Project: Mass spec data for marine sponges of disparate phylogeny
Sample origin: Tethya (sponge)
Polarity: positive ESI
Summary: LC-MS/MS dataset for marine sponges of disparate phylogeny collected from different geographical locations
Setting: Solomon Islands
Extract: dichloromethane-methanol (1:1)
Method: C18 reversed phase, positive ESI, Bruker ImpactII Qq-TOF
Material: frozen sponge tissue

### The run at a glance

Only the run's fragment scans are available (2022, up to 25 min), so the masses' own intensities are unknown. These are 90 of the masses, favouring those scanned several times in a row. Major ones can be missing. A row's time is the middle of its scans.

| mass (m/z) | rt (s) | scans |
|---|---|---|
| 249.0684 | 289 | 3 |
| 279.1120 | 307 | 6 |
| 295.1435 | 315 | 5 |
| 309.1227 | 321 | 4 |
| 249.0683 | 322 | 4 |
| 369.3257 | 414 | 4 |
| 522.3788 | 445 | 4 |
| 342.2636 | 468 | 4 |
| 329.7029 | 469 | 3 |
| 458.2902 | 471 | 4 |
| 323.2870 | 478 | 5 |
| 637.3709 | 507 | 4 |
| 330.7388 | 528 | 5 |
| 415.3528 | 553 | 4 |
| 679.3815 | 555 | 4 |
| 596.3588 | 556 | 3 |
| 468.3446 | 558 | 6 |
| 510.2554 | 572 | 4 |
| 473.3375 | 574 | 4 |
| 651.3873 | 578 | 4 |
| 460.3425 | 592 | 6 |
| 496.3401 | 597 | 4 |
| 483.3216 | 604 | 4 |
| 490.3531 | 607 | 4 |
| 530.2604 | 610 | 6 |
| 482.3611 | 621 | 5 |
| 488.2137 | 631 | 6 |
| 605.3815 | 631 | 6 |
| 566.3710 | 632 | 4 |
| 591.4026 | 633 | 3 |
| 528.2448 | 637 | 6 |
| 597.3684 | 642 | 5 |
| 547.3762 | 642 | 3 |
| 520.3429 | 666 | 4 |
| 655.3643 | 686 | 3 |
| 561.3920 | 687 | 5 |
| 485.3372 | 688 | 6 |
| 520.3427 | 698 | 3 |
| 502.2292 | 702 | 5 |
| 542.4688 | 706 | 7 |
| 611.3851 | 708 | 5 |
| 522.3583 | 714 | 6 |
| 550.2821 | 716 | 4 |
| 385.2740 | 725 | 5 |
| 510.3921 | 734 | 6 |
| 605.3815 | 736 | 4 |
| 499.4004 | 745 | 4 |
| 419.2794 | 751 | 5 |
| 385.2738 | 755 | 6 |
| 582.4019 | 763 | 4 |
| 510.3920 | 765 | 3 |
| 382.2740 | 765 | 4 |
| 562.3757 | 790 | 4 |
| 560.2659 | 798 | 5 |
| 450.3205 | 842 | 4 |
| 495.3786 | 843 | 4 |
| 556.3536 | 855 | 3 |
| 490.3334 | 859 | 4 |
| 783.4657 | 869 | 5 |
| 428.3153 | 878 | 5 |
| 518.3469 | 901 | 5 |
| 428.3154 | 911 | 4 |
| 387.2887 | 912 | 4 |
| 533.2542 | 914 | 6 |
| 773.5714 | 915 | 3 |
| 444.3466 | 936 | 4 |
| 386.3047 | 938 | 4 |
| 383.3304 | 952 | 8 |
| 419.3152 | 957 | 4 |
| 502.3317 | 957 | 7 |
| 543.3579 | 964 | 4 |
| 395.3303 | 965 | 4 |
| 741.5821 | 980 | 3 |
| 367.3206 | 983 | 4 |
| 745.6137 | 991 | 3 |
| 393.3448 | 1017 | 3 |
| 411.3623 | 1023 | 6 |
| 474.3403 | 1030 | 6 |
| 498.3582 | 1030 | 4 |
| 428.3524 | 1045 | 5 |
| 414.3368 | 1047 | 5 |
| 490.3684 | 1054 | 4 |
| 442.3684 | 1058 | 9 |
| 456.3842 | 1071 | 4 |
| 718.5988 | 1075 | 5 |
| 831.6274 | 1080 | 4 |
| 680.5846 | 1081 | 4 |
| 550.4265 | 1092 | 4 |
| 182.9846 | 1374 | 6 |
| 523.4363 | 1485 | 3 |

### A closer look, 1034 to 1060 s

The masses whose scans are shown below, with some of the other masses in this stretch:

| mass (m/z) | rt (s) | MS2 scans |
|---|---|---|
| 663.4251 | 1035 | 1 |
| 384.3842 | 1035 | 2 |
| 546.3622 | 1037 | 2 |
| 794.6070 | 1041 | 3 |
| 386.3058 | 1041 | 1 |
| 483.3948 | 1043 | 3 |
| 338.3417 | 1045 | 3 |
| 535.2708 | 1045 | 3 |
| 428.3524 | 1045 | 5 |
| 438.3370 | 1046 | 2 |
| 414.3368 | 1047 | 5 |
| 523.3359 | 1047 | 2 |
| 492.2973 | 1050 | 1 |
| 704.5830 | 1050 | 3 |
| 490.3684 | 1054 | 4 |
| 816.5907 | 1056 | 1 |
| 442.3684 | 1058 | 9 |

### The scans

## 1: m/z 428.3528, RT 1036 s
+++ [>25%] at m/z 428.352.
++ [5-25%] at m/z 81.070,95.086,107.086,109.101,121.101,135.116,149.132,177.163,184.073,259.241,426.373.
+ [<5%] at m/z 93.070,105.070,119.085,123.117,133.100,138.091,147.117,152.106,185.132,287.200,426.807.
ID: Fragments with one fitting formula: 149.132 C11H17+, 147.117 C11H15+, 109.101 C8H13+, 107.086 C8H11+, 105.070 C8H9+, 95.086 C7H11+, 93.070 C7H9+, 81.070 C6H9+. No confident formula. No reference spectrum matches.

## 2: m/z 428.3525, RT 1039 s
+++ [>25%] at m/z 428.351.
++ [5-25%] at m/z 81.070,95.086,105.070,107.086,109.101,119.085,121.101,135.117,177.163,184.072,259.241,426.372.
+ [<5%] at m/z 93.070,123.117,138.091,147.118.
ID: Fragments with one fitting formula: 119.085 C9H11+, 109.101 C8H13+, 107.086 C8H11+, 105.070 C8H9+, 95.086 C7H11+, 93.070 C7H9+, 81.070 C6H9+. No confident formula. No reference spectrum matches.

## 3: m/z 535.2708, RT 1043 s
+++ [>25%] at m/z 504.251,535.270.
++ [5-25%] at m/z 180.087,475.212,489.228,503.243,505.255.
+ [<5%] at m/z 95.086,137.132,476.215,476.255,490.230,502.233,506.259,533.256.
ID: C33H35N4O3+; most likely C33H34N4O3 as [M+H]+. No structure assigned.
Chance of each structure for C33H34N4O3 [M+H]+:
C=Cc1c2[nH]c(c1C)C=C1NC(=C3c4[nH]c(c(C)c4C(=O)C3C(=O)[O+]=C)C=c3[n-]c(c(C)c3CC)=C2)C(C)C1C: 10%
none of these: 90%
Peaks:
m/z 535.270 precursor
m/z 503.243 C32H31N4O2+ (CH4O lost)
m/z 489.228 C31H29N4O2+ (C2H6O lost)
m/z 475.212 C30H27N4O2+ (C3H8O lost)
m/z 95.086 C7H11+

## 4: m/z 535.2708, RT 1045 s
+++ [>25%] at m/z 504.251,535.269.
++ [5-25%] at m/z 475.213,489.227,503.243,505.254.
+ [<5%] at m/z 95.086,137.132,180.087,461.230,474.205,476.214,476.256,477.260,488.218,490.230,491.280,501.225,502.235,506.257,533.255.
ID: C33H35N4O3+; most likely C33H34N4O3 as [M+H]+. No structure assigned.
Chance of each structure for C33H34N4O3 [M+H]+:
C=Cc1c2[nH]c(c1C)C=C1NC(=C3c4[nH]c(c(C)c4C(=O)C3C(=O)[O+]=C)C=c3[n-]c(c(C)c3CC)=C2)C(C)C1C: 10%
none of these: 90%
Peaks:
m/z 535.269 precursor
m/z 503.243 C32H31N4O2+ (CH4O lost)
m/z 489.227 C31H29N4O2+ (C2H6O lost)
m/z 475.213 C30H27N4O2+ (C3H8O lost)

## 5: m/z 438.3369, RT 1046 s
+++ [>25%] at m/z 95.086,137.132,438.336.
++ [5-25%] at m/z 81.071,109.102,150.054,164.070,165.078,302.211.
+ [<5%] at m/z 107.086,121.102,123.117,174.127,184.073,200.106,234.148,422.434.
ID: Ion formula C29H44NO2+; adduct and structure open.
Peaks:
m/z 438.336 precursor
m/z 302.211 C19H28NO2+
m/z 234.148 C14H20NO2+
m/z 200.106 C13H14NO+
m/z 174.127 C12H16N+
m/z 164.070 C9H10NO2+
m/z 150.054 C8H8NO2+
m/z 109.102 C8H13+
m/z 107.086 C8H11+
m/z 95.086 C7H11+
m/z 81.071 C6H9+

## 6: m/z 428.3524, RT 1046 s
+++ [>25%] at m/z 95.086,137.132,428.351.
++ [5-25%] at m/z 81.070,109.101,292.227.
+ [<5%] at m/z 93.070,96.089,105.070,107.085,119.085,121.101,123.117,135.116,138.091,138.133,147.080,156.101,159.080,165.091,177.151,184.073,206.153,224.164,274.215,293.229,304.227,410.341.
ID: C28H46NO2+; most likely C28H45NO2 as [M+H]+. No structure assigned.
Peaks:
m/z 428.351 precursor
m/z 410.341 C28H44NO+ (H2O lost)
m/z 304.227 C19H30NO2+
m/z 292.227 C18H30NO2+
m/z 274.215 C18H28NO+
m/z 224.164 C13H22NO2+
m/z 206.153 C13H20NO+
m/z 165.091 C10H13O2+
m/z 159.080 C11H11O+
m/z 156.101 C8H14NO2+
m/z 147.080 C10H11O+
m/z 138.091 C8H12NO+
m/z 119.085 C9H11+
m/z 109.101 C8H13+
m/z 107.085 C8H11+
m/z 105.070 C8H9+
m/z 95.086 C7H11+
m/z 93.070 C7H9+
m/z 81.070 C6H9+

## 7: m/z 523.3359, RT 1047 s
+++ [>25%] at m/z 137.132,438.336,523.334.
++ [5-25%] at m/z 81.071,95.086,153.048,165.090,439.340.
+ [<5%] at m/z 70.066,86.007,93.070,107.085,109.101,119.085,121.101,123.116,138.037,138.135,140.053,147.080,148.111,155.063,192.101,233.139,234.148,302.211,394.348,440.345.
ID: Fragments with one fitting formula: 109.101 C8H13+, 95.086 C7H11+, 81.071 C6H9+, 70.066 C4H8N+. No confident formula. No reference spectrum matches.

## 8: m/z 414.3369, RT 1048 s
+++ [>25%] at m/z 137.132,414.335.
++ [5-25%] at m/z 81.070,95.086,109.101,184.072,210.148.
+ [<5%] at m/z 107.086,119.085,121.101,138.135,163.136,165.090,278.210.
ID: C27H44NO2+; most likely C27H43NO2 as [M+H]+. No structure assigned. Class: Prenol lipids.
Peaks:
m/z 414.335 precursor
m/z 278.210 C17H28NO2+
m/z 210.148 C12H20NO2+
m/z 165.090 C10H13O2+
m/z 119.085 C9H11+
m/z 109.101 C8H13+
m/z 107.086 C8H11+
m/z 95.086 C7H11+
m/z 81.070 C6H9+

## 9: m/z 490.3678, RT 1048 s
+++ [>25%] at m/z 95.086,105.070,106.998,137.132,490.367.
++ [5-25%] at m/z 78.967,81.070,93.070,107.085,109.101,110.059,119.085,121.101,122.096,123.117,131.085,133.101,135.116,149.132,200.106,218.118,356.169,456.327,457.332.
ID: Tentative composition C33H48NO2+. This scan alone may not settle the call.
Peaks:
m/z 490.367 precursor
m/z 456.327 C32H42NO+
m/z 218.118 C13H16NO2+
m/z 200.106 C13H14NO+
m/z 149.132 C11H17+
m/z 131.085 C10H11+
m/z 122.096 C8H12N+
m/z 119.085 C9H11+
m/z 110.059 C6H8NO+
m/z 109.101 C8H13+
m/z 107.085 C8H11+
m/z 105.070 C8H9+
m/z 95.086 C7H11+
m/z 93.070 C7H9+
m/z 81.070 C6H9+

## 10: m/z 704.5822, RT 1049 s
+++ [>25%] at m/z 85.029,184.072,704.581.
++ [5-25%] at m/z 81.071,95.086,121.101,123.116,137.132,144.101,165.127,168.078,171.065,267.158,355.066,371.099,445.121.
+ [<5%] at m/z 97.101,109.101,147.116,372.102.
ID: Fragments with one fitting formula: 147.116 C11H15+, 109.101 C8H13+, 97.101 C7H13+, 95.086 C7H11+, 85.029 C4H5O2+, 81.071 C6H9+. No confident formula. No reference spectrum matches.

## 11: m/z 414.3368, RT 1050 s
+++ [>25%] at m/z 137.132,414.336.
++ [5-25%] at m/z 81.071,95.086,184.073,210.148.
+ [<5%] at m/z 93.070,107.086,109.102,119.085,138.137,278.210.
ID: C27H44NO2+; most likely C27H43NO2 as [M+H]+. No structure assigned.
Peaks:
m/z 414.336 precursor
m/z 278.210 C17H28NO2+
m/z 210.148 C12H20NO2+
m/z 119.085 C9H11+
m/z 109.102 C8H13+
m/z 107.086 C8H11+
m/z 95.086 C7H11+
m/z 93.070 C7H9+
m/z 81.071 C6H9+

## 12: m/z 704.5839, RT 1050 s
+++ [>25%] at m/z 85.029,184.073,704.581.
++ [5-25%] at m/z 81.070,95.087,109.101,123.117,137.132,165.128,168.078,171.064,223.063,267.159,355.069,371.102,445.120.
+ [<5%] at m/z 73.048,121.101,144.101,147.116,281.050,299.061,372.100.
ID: Fragments with one fitting formula: 147.116 C11H15+, 109.101 C8H13+, 95.087 C7H11+, 85.029 C4H5O2+, 81.070 C6H9+. No confident formula. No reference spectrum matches.

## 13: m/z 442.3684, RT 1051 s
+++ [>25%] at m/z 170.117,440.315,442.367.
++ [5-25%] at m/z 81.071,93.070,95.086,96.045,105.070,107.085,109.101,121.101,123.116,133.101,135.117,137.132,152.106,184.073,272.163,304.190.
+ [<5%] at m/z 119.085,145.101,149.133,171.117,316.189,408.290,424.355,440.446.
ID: Fragments with one fitting formula: 171.117 C13H15+, 149.133 C11H17+, 145.101 C11H13+, 119.085 C9H11+, 109.101 C8H13+, 107.085 C8H11+, 105.070 C8H9+, 95.086 C7H11+, 93.070 C7H9+, 81.071 C6H9+. No confident formula. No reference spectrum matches.

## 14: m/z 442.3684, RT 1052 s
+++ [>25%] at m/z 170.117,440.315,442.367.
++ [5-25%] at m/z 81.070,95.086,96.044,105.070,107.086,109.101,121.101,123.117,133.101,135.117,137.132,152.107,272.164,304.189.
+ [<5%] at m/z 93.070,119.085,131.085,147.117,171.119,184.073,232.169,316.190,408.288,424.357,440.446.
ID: Fragments with one fitting formula: 147.117 C11H15+, 131.085 C10H11+, 119.085 C9H11+, 109.101 C8H13+, 107.086 C8H11+, 105.070 C8H9+, 95.086 C7H11+, 93.070 C7H9+, 81.070 C6H9+. No confident formula. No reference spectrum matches.

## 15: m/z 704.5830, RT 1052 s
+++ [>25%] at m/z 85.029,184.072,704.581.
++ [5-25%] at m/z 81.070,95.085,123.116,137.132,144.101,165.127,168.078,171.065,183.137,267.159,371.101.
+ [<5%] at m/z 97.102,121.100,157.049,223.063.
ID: Fragments with one fitting formula: 97.102 C7H13+, 95.085 C7H11+, 85.029 C4H5O2+, 81.070 C6H9+. No confident formula. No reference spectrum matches.

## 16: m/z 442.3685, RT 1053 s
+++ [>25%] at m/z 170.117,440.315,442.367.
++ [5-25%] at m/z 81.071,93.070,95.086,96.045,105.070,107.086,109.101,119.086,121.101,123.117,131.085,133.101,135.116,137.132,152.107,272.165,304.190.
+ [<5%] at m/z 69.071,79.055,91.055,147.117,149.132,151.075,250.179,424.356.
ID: Precursor loses H2O to 424.356. Fragments with one fitting formula: 149.132 C11H17+, 147.117 C11H15+, 131.085 C10H11+, 119.086 C9H11+, 109.101 C8H13+, 107.086 C8H11+, 105.070 C8H9+, 95.086 C7H11+, 93.070 C7H9+, 91.055 C7H7+, 81.071 C6H9+, 79.055 C6H7+, 69.071 C5H9+. No confident formula. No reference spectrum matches.

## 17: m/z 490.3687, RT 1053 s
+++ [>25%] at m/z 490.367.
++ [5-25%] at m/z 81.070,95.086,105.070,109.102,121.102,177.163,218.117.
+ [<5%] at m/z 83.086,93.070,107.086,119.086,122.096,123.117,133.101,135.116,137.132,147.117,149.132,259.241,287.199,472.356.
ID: Tentative composition C33H48NO2+.
Peaks:
m/z 490.367 precursor
m/z 472.356 C33H46NO+ (H2O lost)
m/z 287.199 C19H27O2+
m/z 259.241 C19H31+
m/z 218.117 C13H16NO2+
m/z 177.163 C13H21+
m/z 149.132 C11H17+
m/z 147.117 C11H15+
m/z 122.096 C8H12N+
m/z 119.086 C9H11+
m/z 109.102 C8H13+
m/z 107.086 C8H11+
m/z 105.070 C8H9+
m/z 95.086 C7H11+
m/z 93.070 C7H9+
m/z 83.086 C6H11+
m/z 81.070 C6H9+

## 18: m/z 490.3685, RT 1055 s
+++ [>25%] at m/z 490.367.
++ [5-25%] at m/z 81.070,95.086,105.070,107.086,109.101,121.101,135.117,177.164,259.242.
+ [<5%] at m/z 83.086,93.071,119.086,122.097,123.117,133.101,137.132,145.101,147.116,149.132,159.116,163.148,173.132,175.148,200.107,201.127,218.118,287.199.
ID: Tentative composition C33H48NO2+.
Peaks:
m/z 490.367 precursor
m/z 287.199 C19H27O2+
m/z 259.242 C19H31+
m/z 218.118 C13H16NO2+
m/z 201.127 C14H17O+
m/z 200.107 C13H14NO+
m/z 177.164 C13H21+
m/z 175.148 C13H19+
m/z 173.132 C13H17+
m/z 163.148 C12H19+
m/z 159.116 C12H15+
m/z 149.132 C11H17+
m/z 147.116 C11H15+
m/z 145.101 C11H13+
m/z 122.097 C8H12N+
m/z 119.086 C9H11+
m/z 109.101 C8H13+
m/z 107.086 C8H11+
m/z 105.070 C8H9+
m/z 95.086 C7H11+
m/z 93.071 C7H9+
m/z 83.086 C6H11+
m/z 81.070 C6H9+

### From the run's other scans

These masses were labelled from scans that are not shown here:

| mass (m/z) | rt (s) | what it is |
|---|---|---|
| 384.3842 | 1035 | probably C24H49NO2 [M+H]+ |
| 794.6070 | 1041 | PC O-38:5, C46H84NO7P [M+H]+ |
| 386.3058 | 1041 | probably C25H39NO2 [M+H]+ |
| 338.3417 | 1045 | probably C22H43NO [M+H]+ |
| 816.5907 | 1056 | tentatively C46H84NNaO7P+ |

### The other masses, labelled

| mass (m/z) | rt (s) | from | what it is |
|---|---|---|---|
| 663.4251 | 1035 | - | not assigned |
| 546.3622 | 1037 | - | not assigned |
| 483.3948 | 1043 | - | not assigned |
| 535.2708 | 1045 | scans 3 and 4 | probably C33H34N4O3 [M+H]+ |
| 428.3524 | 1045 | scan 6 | probably C28H45NO2 [M+H]+ |
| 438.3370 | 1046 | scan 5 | C29H44NO2+ |
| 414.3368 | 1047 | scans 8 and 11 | probably C27H43NO2 [M+H]+ |
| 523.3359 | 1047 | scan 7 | not assigned |
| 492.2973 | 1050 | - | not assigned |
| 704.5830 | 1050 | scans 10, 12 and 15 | not assigned |
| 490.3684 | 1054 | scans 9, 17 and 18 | tentatively C33H48NO2+ |
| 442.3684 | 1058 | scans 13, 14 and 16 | not assigned |